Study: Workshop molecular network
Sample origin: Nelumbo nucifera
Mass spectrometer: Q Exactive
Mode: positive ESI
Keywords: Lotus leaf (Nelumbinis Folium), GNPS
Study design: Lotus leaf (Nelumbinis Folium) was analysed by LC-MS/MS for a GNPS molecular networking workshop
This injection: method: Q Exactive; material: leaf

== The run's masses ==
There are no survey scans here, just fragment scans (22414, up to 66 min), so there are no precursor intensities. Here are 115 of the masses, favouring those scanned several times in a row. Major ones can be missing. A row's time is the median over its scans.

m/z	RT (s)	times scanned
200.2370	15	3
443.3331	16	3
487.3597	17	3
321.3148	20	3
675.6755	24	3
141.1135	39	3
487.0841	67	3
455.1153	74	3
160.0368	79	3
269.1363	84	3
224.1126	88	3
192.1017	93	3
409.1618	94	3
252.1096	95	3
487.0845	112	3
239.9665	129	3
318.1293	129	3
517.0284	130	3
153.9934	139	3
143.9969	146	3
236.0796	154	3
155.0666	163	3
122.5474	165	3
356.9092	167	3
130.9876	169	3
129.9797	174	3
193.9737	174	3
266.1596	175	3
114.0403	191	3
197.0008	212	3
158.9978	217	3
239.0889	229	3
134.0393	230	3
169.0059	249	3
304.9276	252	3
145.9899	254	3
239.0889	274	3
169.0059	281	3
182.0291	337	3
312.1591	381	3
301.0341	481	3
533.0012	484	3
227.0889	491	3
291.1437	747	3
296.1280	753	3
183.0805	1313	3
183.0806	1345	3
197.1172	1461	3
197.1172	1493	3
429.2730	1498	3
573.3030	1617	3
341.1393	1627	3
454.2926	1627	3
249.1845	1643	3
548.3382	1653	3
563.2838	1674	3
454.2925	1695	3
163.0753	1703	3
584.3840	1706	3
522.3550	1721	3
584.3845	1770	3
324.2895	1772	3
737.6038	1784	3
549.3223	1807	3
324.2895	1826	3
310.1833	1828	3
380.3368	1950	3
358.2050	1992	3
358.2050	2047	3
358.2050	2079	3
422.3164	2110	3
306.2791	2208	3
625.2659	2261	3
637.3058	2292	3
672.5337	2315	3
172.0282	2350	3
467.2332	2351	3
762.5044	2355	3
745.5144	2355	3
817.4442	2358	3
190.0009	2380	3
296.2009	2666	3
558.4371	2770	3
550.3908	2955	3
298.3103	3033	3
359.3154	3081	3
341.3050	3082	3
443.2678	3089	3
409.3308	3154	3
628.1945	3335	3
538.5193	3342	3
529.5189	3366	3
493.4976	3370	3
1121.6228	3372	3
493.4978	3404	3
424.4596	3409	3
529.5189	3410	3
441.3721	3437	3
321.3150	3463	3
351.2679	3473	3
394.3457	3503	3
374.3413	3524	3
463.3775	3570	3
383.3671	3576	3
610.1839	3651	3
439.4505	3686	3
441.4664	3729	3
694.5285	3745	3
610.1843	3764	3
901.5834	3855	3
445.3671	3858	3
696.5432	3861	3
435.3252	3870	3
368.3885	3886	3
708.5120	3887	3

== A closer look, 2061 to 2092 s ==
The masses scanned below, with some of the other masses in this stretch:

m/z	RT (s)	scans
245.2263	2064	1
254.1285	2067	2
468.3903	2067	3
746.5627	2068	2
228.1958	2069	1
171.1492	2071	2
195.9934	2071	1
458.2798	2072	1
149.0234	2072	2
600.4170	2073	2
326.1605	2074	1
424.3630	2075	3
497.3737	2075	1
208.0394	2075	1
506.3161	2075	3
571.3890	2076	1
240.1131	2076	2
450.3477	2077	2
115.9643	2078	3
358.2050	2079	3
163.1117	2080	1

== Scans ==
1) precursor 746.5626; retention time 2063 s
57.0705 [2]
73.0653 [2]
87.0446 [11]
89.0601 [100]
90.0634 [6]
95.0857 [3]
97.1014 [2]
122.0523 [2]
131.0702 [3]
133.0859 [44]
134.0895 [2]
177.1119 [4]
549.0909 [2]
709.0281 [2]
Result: Tentatively CCCCCCCCCCCCCOCCOCCOCCOCCOCCOCCOCCOCCOCCOCCOCCOCCO or a related isomer (C37H76O13, [M+NH4]+). (p = 0.52). Class: Organooxygen compounds.
Structure candidates for C37H76O13 [M+NH4]+, most likely first:
CCCCCCCCCCCCCOCCOCCOCCOCCOCCOCCOCCOCCOCCOCCOCCOCCO (38%)
CC(C)CCCCCCCCCCOCCOCCOCCOCCOCCOCCOCCOCCOCCOCCOCCOCCO (4%)
none of these (58%)
Fragment ions:
87.0446: C4H7O2+
89.0601: C4H9O2+
133.0859: C6H13O3+

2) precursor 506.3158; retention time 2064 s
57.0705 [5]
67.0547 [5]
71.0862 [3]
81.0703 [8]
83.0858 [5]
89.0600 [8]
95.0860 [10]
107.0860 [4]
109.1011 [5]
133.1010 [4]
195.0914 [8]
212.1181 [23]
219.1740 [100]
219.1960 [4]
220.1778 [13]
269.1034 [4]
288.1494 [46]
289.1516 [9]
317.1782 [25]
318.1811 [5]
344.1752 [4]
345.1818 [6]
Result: Small ions: 109.1011 C8H13+, 95.0860 C7H11+, 89.0600 C4H9O2+, 83.0858 C6H11+, 81.0703 C6H9+.

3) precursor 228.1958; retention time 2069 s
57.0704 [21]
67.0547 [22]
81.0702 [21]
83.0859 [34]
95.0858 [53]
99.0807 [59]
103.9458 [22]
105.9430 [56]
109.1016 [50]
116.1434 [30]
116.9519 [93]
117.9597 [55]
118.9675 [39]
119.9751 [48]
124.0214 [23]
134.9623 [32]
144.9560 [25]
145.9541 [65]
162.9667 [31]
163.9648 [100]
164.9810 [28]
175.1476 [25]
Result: Best ion formula, uncertain: C13H26NO2+.

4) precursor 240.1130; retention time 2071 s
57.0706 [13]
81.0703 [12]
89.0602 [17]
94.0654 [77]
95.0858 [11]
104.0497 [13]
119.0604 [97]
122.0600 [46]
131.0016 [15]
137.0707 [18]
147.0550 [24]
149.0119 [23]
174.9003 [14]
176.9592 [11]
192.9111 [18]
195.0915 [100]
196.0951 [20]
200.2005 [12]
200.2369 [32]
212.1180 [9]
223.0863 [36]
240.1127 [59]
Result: Ion C14H14N3O+, likely [M+H]+ of C14H13N3O; structure open. (p = 0.95).
Fragment ions:
57.0706: C4H9+
81.0703: C6H9+
94.0654: C6H8N+
104.0497: C7H6N+
119.0604: C7H7N2+
122.0600: C7H8NO+
137.0707: C7H9N2O+
147.0550: C8H7N2O+ (C6H7N lost)
195.0915: C13H11N2+ (CH3NO lost)
212.1180: C13H14N3+ (CO lost)
223.0863: C14H11N2O+ (NH3 lost)
240.1127: C14H14N3O+ (precursor)

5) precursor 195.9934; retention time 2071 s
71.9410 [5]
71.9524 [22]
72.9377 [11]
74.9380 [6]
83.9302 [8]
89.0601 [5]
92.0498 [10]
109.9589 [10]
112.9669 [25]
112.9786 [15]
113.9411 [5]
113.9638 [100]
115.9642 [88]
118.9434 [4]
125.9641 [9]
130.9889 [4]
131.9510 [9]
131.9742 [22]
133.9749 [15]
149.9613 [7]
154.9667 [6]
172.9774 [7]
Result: Likely inorganic or metal-containing ion. (p = 0.80)

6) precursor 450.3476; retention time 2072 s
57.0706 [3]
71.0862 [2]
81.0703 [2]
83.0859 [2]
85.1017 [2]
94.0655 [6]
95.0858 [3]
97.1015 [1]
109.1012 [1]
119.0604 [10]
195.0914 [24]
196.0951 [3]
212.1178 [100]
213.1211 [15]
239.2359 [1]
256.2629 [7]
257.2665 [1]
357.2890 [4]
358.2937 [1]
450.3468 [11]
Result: Ion C29H44N3O+, likely [M+H]+ of C29H43N3O; structure open. (p = 0.93).
Structure candidates for C29H43N3O [M+H]+, most likely first:
CCCCCCCCCCCCCCCC(=O)NC(=Nc1ccccc1)Nc1ccccc1 (in silico) (22%)
none of these (78%)
Fragment ions:
94.0655: C6H8N+
119.0604: C7H7N2+
195.0914: C13H11N2+
212.1178: C13H14N3+
256.2629: C16H34NO+
450.3468: C29H44N3O+ (precursor)

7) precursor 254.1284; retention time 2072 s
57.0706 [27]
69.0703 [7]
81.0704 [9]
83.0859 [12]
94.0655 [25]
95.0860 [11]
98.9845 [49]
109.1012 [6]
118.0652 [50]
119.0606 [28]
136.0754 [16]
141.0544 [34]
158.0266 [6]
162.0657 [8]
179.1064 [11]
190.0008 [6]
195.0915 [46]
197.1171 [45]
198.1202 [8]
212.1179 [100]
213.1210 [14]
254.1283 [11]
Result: Ion C15H16N3O+, likely [M+H]+ of C15H15N3O; structure open. (p = 0.92). Class: Benzene and substituted derivatives.
Structure candidates for C15H15N3O [M+H]+, most likely first:
N-(N,N'-diphenylcarbamimidoyl)acetamide, CC(=O)NC(=Nc1ccccc1)Nc1ccccc1 (12%)
CC(=O)N(C(N)=Nc1ccccc1)c1ccccc1 (in silico) (4%)
none of these (84%)
Fragment ions:
57.0706: C4H9+
69.0703: C5H9+
81.0704: C6H9+
83.0859: C6H11+
94.0655: C6H8N+
95.0860: C7H11+
118.0652: C8H8N+
119.0606: C7H7N2+
136.0754: C8H10NO+
162.0657: C8H8N3O+ (C7H8 lost)
179.1064: C9H13N3O+•
195.0915: C13H11N2+ (C2H5NO lost)
212.1179: C13H14N3+ (C2H2O lost)
254.1283: C15H16N3O+ (precursor)

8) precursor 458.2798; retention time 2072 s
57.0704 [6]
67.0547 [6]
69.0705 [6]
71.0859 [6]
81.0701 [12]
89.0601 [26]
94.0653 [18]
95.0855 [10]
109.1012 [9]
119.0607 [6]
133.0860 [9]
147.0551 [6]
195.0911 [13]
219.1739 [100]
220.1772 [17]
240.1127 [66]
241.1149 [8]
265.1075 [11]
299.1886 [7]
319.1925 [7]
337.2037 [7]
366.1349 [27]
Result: Small ions: 147.0551 C8H7N2O+, 133.0860 C6H13O3+, 119.0607 C7H7N2+, 109.1012 C8H13+, 95.0855 C7H11+, 94.0653 C6H8N+, 89.0601 C4H9O2+, 81.0701 C6H9+, 71.0859 C5H11+, 67.0547 C5H7+, 57.0704 C4H9+. Often a marker: 89.0601 (polyethylene glycol unit); isomers are possible.

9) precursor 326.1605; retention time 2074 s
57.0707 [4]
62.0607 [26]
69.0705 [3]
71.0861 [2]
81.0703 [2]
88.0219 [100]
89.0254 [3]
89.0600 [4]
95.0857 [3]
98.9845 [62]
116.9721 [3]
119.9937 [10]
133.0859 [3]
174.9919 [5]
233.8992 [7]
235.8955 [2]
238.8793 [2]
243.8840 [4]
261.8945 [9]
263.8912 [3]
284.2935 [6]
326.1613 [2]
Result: Tentatively CN(C)C(=S)Sc1cc(C(C)(C)C)c(O)c(C(C)(C)C)c1 or a related isomer (C17H27NOS2, [M+H]+). (p = 0.51).
Structure candidates for C17H27NOS2 [M+H]+, most likely first:
CN(C)C(=S)Sc1cc(C(C)(C)C)c(O)c(C(C)(C)C)c1 (36%)
none of these (64%)
Fragment ions:
57.0707: C4H9+
62.0607: C2H8NO+
88.0219: C3H6NS+
119.9937: C3H6NS2+
326.1613: C17H28NOS2+ (precursor)

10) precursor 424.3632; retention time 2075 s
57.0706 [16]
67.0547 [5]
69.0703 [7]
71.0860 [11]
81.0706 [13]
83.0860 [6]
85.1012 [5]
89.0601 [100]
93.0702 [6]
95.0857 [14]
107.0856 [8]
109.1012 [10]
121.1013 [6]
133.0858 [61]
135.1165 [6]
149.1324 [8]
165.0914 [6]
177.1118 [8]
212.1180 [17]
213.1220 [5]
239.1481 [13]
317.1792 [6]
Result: Likely Laureth-5, CCCCCCCCCCCCOCCOCCOCCOCCOCCO or a close isomer (C22H46O6, [M+NH4]+). (p = 0.75). Class: Organooxygen compounds.
Fragment ions:
57.0706: C4H9+
67.0547: C5H7+
69.0703: C5H9+
71.0860: C5H11+
81.0706: C6H9+
83.0860: C6H11+
85.1012: C6H13+
93.0702: C7H9+
95.0857: C7H11+
107.0856: C8H11+
109.1012: C8H13+
121.1013: C9H13+
135.1165: C10H15+
149.1324: C11H17+
165.0914: C10H13O2+

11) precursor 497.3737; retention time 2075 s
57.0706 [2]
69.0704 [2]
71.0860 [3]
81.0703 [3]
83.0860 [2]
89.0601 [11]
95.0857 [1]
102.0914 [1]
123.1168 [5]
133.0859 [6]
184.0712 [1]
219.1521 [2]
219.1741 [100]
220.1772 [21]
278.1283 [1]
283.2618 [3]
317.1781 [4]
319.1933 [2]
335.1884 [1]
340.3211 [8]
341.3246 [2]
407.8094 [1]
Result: Ion C31H49N2O3+, likely [M+H]+ of C31H48N2O3; structure open. (p = 0.72).
Fragment ions:
123.1168: C9H15+
219.1741: C15H23O+
340.3211: C21H42NO2+

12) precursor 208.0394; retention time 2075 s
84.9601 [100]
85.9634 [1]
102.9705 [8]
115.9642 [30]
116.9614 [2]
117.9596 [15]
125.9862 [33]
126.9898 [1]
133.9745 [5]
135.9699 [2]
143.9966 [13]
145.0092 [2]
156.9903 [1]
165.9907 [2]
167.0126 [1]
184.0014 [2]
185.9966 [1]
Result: Reads as calcium adduct ion (CaC7H10N3O2+). This scan alone may not settle the call. (p = 0.79)

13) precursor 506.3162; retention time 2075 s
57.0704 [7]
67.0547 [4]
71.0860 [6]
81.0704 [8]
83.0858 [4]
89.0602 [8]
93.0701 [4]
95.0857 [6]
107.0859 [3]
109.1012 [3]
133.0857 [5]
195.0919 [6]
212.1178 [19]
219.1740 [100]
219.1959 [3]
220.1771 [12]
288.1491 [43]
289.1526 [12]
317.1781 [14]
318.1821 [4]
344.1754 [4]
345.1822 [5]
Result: Small ions: 95.0857 C7H11+, 89.0602 C4H9O2+, 81.0704 C6H9+, 71.0860 C5H11+.

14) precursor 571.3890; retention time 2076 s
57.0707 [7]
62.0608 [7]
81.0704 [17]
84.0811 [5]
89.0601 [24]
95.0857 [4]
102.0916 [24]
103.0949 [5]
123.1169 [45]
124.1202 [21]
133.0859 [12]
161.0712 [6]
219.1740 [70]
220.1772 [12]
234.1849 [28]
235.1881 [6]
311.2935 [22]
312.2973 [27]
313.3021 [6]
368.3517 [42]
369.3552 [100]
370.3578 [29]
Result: Small ions: 133.0859 C6H13O3+, 123.1169 C9H15+, 102.0916 C5H12NO+, 89.0601 C4H9O2+, 81.0704 C6H9+. Often a marker: 89.0601 (polyethylene glycol unit); isomers are possible.

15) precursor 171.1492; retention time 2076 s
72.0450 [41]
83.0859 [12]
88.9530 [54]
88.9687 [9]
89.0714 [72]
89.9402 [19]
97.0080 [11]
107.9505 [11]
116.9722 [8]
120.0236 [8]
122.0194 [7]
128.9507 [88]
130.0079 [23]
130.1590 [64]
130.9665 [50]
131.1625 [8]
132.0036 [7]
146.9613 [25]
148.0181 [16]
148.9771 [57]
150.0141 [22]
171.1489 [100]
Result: Best ion formula, uncertain: C9H19N2O+. This scan alone may not settle the call. Much of the strong signal is not assigned to this ion.

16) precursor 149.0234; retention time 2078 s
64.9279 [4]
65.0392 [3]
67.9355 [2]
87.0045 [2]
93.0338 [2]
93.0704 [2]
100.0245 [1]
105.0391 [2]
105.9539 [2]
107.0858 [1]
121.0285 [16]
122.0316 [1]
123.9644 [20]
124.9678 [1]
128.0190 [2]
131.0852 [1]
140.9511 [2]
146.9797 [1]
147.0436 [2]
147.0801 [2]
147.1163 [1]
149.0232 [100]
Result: Best ion formula, uncertain: C8H5O3+.

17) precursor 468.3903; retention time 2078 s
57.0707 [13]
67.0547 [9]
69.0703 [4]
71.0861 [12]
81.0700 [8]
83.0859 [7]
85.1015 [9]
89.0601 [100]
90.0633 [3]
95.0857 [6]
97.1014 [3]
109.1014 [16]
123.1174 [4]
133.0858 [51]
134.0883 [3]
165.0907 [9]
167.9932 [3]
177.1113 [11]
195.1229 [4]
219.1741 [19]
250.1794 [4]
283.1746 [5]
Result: Ion C24H54NO7+, likely [M+NH4]+ of C24H50O7; structure open. (p = 0.74).
Structure candidates for C24H50O7 [M+NH4]+, most likely first:
Hexaethylene glycol monododecyl ether, CCCCCCCCCCCCOCCOCCOCCOCCOCCOCCO (31%)
none of these (69%)
Fragment ions:
57.0707: C4H9+
67.0547: C5H7+
69.0703: C5H9+
71.0861: C5H11+
81.0700: C6H9+
83.0859: C6H11+
85.1015: C6H13+
95.0857: C7H11+
109.1014: C8H13+
123.1174: C9H15+
165.0907: C10H13O2+
219.1741: C15H23O+
283.1746: C12H27O7+

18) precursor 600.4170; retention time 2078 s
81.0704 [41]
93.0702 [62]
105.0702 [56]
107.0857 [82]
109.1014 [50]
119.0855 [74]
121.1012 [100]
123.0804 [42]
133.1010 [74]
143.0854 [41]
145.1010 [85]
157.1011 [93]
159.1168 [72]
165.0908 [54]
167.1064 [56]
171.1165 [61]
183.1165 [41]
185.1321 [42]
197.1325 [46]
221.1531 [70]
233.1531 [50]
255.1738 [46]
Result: Small ions: 159.1168 C12H15+, 157.1011 C12H13+, 145.1010 C11H13+, 143.0854 C11H11+, 133.1010 C10H13+, 123.0804 C8H11O+, 121.1012 C9H13+, 119.0855 C9H11+, 109.1014 C8H13+, 107.0857 C8H11+, 105.0702 C8H9+, 93.0702 C7H9+, 81.0704 C6H9+.

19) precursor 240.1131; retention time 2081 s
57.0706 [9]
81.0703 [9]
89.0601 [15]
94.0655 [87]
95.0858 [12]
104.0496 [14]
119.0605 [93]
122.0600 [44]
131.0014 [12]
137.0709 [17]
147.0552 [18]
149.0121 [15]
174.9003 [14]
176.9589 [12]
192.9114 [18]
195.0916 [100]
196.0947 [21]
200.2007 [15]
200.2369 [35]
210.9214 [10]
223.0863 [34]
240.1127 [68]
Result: Ion C14H14N3O+, likely [M+H]+ of C14H13N3O; structure open. (p = 0.95).
Fragment ions:
57.0706: C4H9+
81.0703: C6H9+
94.0655: C6H8N+
104.0496: C7H6N+
119.0605: C7H7N2+
122.0600: C7H8NO+
137.0709: C7H9N2O+
147.0552: C8H7N2O+ (C6H7N lost)
195.0916: C13H11N2+ (CH3NO lost)
223.0863: C14H11N2O+ (NH3 lost)
240.1127: C14H14N3O+ (precursor)

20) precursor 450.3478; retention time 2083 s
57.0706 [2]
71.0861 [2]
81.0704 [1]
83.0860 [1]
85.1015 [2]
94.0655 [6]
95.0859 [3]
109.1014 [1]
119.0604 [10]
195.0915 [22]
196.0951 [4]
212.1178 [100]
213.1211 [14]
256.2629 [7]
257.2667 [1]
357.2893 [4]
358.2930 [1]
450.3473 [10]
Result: Ion C29H44N3O+, likely [M+H]+ of C29H43N3O; structure open. (p = 0.93).
Structure candidates for C29H43N3O [M+H]+, most likely first:
CCCCCCCCCCCCCCCC(=O)NC(=Nc1ccccc1)Nc1ccccc1 (in silico) (22%)
none of these (78%)
Fragment ions:
94.0655: C6H8N+
119.0604: C7H7N2+
195.0915: C13H11N2+
212.1178: C13H14N3+
256.2629: C16H34NO+
450.3473: C29H44N3O+ (precursor)

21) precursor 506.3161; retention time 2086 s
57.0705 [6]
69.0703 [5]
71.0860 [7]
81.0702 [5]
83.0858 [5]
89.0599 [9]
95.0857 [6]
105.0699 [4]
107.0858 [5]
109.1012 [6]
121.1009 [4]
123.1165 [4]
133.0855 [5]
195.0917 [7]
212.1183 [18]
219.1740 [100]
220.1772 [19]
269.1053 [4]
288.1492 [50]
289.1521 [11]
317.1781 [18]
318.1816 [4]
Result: Small ions: 109.1012 C8H13+, 95.0857 C7H11+, 89.0599 C4H9O2+, 83.0858 C6H11+, 81.0702 C6H9+, 71.0860 C5H11+, 69.0703 C5H9+.

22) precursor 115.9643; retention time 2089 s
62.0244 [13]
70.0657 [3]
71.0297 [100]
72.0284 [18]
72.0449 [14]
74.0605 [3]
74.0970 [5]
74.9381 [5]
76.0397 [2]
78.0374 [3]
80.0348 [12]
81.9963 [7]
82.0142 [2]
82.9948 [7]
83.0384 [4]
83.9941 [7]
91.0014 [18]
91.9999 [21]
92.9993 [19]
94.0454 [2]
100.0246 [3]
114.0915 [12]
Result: No annotation.

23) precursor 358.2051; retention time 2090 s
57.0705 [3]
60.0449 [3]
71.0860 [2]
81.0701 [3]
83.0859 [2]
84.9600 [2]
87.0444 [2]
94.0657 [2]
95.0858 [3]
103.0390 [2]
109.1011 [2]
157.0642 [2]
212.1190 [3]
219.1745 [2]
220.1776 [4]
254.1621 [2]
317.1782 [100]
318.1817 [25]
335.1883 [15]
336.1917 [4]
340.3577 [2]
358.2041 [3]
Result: Formula candidates: C18H32NO4S+ 0.12.

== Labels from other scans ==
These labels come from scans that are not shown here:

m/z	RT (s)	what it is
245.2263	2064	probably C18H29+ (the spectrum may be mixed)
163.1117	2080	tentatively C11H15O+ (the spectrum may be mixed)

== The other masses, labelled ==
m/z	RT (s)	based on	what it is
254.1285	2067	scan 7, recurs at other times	probably C15H15N3O [M+H]+ (perhaps background, or a peak's tail)
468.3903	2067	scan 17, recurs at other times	probably C24H50O7 [M+NH4]+ (perhaps background, or a peak's tail)
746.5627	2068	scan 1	tentatively CCCCCCCCCCCCCOCCOCCOCCOCCOCCOCCOCCOCCOCCOCCOCCOCCO or an isomer, C37H76O13 [M+NH4]+, usually a lab contaminant
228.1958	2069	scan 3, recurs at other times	tentatively C13H26NO2+ (perhaps background, or a peak's tail)
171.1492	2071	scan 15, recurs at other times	tentatively C9H19N2O+ (the spectrum may be mixed) (perhaps background, or a peak's tail)
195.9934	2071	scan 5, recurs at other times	probably an inorganic or metal-containing ion (perhaps background, or a peak's tail)
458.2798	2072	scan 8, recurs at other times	unknown (perhaps background, or a peak's tail)
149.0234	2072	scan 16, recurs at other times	tentatively C8H5O3+ (perhaps background, or a peak's tail)
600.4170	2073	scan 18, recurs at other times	unknown (perhaps background, or a peak's tail)
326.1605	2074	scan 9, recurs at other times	tentatively CN(C)C(=S)Sc1cc(C(C)(C)C)c(O)c(C(C)(C)C)c1 or an isomer, C17H27NOS2 [M+H]+ (perhaps background, or a peak's tail)
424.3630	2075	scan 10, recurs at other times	likely Laureth-5 or an isomer, C22H46O6 [M+NH4]+, usually a lab contaminant (perhaps background, or a peak's tail)
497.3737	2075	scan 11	probably C31H48N2O3 [M+H]+
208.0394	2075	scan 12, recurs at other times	probably a calcium adduct ion (perhaps background, or a peak's tail)
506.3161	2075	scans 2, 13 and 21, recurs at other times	unknown (perhaps background, or a peak's tail)
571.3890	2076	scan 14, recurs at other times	unknown (perhaps background, or a peak's tail)
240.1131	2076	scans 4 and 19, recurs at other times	probably C14H13N3O [M+H]+ (perhaps background, or a peak's tail)
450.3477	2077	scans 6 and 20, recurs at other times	probably C29H43N3O [M+H]+ (perhaps background, or a peak's tail)
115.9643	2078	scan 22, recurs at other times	unknown (perhaps background, or a peak's tail)
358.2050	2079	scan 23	unknown